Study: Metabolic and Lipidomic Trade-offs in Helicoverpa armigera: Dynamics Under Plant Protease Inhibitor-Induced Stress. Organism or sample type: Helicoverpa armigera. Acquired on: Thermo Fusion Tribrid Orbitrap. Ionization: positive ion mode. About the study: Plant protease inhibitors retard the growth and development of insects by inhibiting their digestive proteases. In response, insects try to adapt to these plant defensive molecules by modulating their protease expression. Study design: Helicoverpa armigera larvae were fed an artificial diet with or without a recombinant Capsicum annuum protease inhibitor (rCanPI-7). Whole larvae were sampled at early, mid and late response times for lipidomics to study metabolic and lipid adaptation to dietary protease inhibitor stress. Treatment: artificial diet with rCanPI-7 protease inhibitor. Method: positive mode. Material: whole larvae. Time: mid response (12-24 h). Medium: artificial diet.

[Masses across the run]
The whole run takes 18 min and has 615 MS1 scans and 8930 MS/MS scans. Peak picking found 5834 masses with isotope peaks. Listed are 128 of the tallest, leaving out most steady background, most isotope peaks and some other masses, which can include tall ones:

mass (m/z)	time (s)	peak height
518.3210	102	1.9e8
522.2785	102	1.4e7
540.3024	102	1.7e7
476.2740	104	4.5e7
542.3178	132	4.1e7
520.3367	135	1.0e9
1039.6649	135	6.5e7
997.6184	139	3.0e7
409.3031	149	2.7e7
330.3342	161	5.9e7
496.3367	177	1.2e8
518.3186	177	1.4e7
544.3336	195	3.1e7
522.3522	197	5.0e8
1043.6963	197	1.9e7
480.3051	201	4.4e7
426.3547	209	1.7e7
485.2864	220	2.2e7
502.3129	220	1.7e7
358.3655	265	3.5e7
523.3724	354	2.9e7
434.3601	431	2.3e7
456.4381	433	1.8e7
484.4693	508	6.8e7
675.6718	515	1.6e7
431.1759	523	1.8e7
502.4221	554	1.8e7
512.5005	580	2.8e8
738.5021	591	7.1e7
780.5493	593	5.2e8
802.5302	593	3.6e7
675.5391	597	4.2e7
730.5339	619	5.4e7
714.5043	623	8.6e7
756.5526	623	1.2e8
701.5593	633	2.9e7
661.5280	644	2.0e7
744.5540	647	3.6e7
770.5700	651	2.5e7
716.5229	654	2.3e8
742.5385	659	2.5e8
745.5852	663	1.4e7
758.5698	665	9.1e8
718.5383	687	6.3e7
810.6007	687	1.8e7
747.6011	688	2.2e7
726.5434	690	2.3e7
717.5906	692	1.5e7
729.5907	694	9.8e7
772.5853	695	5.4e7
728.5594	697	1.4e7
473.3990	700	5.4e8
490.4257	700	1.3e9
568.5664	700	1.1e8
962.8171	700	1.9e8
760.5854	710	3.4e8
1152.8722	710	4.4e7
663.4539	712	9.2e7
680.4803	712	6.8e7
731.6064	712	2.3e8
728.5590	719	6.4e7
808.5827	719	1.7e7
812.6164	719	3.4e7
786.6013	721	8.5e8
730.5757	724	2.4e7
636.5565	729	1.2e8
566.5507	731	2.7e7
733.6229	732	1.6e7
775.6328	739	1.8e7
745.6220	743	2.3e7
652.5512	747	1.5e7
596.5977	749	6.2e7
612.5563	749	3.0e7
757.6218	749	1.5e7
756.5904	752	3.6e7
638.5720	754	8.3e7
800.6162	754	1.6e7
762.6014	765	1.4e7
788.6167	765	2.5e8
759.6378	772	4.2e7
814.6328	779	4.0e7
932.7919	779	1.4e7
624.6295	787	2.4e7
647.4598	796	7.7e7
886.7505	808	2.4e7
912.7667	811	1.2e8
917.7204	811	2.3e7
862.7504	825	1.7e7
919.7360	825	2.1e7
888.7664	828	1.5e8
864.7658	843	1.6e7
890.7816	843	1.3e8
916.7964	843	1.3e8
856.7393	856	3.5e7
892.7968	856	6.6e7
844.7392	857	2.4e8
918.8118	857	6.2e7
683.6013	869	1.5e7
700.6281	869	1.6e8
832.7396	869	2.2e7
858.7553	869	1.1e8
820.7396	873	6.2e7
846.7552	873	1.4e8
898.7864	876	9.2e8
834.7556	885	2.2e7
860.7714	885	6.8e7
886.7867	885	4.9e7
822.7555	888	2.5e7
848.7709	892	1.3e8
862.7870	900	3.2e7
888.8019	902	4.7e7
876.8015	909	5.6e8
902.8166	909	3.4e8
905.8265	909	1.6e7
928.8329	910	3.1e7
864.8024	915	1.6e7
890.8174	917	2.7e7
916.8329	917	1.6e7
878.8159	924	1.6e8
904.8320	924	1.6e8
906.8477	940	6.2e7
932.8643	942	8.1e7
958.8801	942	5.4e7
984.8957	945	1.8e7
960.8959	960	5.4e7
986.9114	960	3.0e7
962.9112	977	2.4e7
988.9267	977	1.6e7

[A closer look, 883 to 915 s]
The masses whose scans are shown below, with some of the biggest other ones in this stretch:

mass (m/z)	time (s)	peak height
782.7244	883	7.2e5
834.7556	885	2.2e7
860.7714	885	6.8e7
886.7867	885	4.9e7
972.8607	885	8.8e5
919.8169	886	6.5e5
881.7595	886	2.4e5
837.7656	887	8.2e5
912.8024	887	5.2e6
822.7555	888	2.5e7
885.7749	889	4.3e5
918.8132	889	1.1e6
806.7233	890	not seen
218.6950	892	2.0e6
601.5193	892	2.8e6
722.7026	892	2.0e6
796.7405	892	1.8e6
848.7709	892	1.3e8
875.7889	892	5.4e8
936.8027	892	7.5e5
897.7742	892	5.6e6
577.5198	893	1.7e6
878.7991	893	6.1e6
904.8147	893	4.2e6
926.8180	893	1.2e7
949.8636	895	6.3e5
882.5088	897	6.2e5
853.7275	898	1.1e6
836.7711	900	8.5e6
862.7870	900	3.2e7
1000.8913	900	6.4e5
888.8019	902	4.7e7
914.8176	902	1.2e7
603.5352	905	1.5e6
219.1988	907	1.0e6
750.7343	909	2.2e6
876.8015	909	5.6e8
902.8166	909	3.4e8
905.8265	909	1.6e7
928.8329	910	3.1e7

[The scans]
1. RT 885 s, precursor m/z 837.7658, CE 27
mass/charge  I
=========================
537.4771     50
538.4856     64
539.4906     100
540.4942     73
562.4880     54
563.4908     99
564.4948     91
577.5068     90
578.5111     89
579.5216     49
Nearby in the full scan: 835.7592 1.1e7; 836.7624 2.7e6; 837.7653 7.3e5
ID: The ion is C51H101N2O6+. Another ion of the same compound would help confirm this. Estimated probability 0.95.
Peaks:
578.5111 = C36H68NO4+
577.5068 = C32H69N2O6+
564.4948 = C35H66NO4+
540.4942 = C33H66NO4+

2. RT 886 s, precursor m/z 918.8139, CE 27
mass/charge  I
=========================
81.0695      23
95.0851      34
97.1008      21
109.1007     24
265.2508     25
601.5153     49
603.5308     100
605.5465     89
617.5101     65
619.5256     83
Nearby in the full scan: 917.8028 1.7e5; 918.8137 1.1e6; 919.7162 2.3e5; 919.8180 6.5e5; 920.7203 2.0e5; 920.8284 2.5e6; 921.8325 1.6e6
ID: Likely formula C57H104O7 ([M+NH4]+, ion C57H108NO7+). Estimated probability 0.97.
Peaks:
619.5256 = C39H71O5+
617.5101 = C39H69O5+
605.5465 = C39H73O4+
603.5308 = C39H71O4+
601.5153 = C39H69O4+
265.2508 = C18H33O+
109.1007 = C8H13+
97.1008 = C7H13+
95.0851 = C7H11+
81.0695 = C6H9+

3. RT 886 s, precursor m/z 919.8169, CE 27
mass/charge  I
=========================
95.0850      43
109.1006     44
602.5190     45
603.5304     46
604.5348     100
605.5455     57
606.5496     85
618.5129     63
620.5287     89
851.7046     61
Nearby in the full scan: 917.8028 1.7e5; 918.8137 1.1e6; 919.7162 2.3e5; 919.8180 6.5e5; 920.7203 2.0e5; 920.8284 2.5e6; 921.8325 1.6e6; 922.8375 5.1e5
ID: Ion formula probably C57H108NO7+.

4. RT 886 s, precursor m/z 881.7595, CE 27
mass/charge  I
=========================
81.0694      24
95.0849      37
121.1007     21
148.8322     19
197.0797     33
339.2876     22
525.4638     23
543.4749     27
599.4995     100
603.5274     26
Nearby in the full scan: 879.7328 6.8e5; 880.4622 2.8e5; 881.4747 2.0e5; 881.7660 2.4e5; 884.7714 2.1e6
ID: Likely formula C57H100O6 ([M+H]+, ion C57H101O6+). Estimated probability 0.76.
Peaks:
603.5274 = C39H71O4+
599.4995 = C39H67O4+
543.4749 = C36H63O3+
525.4638 = C36H61O2+
339.2876 = C21H39O3+
197.0797 = C10H13O4+
121.1007 = C9H13+
95.0849 = C7H11+
81.0694 = C6H9+

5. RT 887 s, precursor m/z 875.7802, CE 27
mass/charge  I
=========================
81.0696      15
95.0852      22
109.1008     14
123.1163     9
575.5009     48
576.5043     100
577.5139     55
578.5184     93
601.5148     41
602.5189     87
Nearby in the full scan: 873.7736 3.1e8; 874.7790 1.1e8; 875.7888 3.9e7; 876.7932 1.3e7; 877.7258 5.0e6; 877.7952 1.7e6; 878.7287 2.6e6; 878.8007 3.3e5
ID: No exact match. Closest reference: TG 50:3 ([M+NH4]+ 846.7545), shifted by +29.0265 (+CH3N). Likely C54H99NO6, observed as [M+NH4]+. The formula is firmer than the structure.
Peaks:
123.1163 = C9H15+
109.1008 = C8H13+
95.0852 = C7H11+

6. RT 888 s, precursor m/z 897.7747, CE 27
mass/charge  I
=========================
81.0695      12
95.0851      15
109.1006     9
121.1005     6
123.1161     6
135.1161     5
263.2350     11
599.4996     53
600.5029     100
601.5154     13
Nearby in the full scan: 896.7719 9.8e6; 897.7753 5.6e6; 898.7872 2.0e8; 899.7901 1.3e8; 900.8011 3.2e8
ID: Ion formula probably C57H102NO6+.

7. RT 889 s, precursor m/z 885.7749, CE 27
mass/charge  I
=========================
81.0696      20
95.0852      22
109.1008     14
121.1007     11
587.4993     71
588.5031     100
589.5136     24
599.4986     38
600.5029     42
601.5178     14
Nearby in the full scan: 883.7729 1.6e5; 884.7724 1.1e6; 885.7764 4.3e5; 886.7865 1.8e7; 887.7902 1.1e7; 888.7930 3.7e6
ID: Ion formula probably C56H102NO6+.

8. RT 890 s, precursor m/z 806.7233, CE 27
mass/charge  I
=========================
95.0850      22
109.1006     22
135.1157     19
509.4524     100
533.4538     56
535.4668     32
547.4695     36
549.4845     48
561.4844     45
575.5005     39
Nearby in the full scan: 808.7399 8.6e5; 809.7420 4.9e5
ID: Level 3: TG 47:2 | C50H92O6 | [M+NH4]+.
Peaks:
575.5005 = C37H67O4+
561.4844 = C36H65O4+
549.4845 = C35H65O4+
547.4695 = C35H63O4+
535.4668 = C34H63O4+
533.4538 = C34H61O4+
509.4524 = C32H61O4+
135.1157 = C10H15+
109.1006 = C8H13+
95.0850 = C7H11+

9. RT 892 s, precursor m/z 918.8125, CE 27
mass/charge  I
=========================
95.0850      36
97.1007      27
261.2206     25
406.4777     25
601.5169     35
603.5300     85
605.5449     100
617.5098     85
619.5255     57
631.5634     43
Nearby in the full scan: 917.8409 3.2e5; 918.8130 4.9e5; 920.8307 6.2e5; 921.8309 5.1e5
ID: Ion formula probably C57H108NO7+.
Peaks:
631.5634 = C41H75O4+
619.5255 = C39H71O5+
617.5098 = C39H69O5+
605.5449 = C39H73O4+
603.5300 = C39H71O4+
601.5169 = C39H69O4+
261.2206 = C18H29O+
97.1007 = C7H13+
95.0850 = C7H11+

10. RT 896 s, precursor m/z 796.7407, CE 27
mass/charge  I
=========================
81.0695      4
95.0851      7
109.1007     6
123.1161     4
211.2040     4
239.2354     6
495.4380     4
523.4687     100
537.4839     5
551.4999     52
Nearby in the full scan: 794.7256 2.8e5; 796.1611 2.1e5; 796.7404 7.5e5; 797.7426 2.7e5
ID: Level 3: TG 46:0 | C49H94O6 | [M+NH4]+.
Peaks:
551.4999 = C35H67O4+
537.4839 = C34H65O4+
523.4687 = C33H63O4+
239.2354 = C16H31O+
211.2040 = C14H27O+
123.1161 = C9H15+
109.1007 = C8H13+
95.0851 = C7H11+

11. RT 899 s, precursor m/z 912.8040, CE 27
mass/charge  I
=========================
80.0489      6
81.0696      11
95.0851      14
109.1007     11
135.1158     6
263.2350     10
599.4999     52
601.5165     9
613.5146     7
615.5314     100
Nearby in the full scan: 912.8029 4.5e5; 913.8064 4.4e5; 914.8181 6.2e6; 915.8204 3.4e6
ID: Lipid: TG 55:5 (C58H102O6, [M+NH4]+).
Peaks:
615.5314 = C40H71O4+
613.5146 = C40H69O4+
601.5165 = C39H69O4+
599.4999 = C39H67O4+
263.2350 = C18H31O+
135.1158 = C10H15+
109.1007 = C8H13+
95.0851 = C7H11+
81.0696 = C6H9+
80.0489 = C5H6N+

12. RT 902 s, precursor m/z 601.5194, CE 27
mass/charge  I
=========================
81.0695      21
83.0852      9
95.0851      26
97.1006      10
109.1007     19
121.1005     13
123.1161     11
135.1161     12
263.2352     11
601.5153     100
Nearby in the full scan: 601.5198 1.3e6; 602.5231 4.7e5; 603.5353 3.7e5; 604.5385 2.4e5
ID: Likely formula C39H70O5 ([M+H-H2O]+, ion C39H69O4+). Estimated probability 0.93.
Peaks:
601.5153 = C39H69O4+ precursor
263.2352 = C18H31O+
135.1161 = C10H15+
123.1161 = C9H15+
121.1005 = C9H13+
109.1007 = C8H13+
97.1006 = C7H13+
95.0851 = C7H11+
83.0852 = C6H11+
81.0695 = C6H9+

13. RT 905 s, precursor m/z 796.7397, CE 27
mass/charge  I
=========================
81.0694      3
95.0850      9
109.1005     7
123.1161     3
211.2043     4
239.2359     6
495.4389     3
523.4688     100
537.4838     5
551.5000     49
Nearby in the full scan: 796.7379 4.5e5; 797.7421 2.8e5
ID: Level 3: TG 46:0 | C49H94O6 | [M+NH4]+.
Peaks:
551.5000 = C35H67O4+
537.4838 = C34H65O4+
523.4688 = C33H63O4+
239.2359 = C16H31O+
211.2043 = C14H27O+
109.1005 = C8H13+
95.0850 = C7H11+

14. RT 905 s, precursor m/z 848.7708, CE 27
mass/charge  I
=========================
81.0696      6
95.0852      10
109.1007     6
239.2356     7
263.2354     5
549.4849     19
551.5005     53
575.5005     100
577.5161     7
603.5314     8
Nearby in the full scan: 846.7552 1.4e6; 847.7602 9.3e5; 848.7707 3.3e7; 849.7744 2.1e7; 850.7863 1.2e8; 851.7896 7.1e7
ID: triacylglycerol; TG 50:2; C53H98O6; [M+NH4]+. Sum composition; the individual chains are not resolved.
Peaks:
603.5314 = C39H71O4+
577.5161 = C37H69O4+
575.5005 = C37H67O4+
551.5005 = C35H67O4+
549.4849 = C35H65O4+
263.2354 = C18H31O+
239.2356 = C16H31O+
109.1007 = C8H13+
95.0852 = C7H11+
81.0696 = C6H9+

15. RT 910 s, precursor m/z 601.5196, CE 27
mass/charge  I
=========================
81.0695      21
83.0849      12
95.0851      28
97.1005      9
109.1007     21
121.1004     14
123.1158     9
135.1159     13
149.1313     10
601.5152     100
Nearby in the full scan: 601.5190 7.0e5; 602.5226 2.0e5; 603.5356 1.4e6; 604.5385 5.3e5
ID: Likely formula C39H70O5 ([M+H-H2O]+, ion C39H69O4+). Estimated probability 0.92. Likely class: Glycerolipids.
Peaks:
601.5152 = C39H69O4+ precursor
149.1313 = C11H17+
135.1159 = C10H15+
123.1158 = C9H15+
121.1004 = C9H13+
109.1007 = C8H13+
97.1005 = C7H13+
95.0851 = C7H11+
83.0849 = C6H11+
81.0695 = C6H9+

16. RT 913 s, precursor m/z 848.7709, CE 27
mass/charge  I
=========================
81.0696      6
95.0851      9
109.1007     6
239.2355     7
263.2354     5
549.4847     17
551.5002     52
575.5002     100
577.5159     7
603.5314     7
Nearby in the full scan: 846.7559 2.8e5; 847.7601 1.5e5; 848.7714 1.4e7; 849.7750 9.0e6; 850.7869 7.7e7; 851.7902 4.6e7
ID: [M+NH4]+ of TG 50:2, C53H98O6 (rule-based lipid annotation).
Peaks:
603.5314 = C39H71O4+
577.5159 = C37H69O4+
575.5002 = C37H67O4+
551.5002 = C35H67O4+
549.4847 = C35H65O4+
263.2354 = C18H31O+
239.2355 = C16H31O+
109.1007 = C8H13+
95.0851 = C7H11+
81.0696 = C6H9+

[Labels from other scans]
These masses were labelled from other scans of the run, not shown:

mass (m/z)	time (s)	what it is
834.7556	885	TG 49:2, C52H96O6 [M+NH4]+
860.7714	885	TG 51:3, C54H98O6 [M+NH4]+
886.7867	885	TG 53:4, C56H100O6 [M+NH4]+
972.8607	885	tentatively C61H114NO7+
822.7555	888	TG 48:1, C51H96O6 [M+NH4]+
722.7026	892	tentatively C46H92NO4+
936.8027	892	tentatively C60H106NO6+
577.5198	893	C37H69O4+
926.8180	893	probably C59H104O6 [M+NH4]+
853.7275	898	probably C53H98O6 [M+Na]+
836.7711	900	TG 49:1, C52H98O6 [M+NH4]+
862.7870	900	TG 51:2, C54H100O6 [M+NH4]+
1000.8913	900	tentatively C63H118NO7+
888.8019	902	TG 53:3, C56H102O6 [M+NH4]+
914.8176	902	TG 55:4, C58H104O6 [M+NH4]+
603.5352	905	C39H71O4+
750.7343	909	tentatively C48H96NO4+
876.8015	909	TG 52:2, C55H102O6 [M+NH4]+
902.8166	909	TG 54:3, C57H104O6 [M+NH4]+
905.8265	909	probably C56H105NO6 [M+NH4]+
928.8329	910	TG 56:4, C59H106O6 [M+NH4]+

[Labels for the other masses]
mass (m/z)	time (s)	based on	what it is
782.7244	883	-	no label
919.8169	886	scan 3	perhaps an isotope peak of C57H108NO7+
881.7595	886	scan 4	probably C57H100O6 [M+H]+
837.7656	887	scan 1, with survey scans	probably an isotope peak of 834.7556, and not the ion that its scan alone suggests
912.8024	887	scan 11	TG 55:5, C58H102O6 [M+NH4]+
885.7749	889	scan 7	perhaps an isotope peak of C56H102NO6+
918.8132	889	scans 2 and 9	probably C57H104O7 [M+NH4]+
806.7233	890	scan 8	TG 47:2, C50H92O6 [M+NH4]+ (not in the survey scan, so doubtful)
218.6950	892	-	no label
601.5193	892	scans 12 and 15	probably C39H70O5 [M+H-H2O]+
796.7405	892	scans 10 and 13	TG 46:0, C49H94O6 [M+NH4]+
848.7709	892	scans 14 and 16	TG 50:2, C53H98O6 [M+NH4]+
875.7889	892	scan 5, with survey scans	probably an isotope peak of 874.7866, and not the ion that its scan alone suggests
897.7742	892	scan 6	perhaps an isotope peak of C57H102NO6+
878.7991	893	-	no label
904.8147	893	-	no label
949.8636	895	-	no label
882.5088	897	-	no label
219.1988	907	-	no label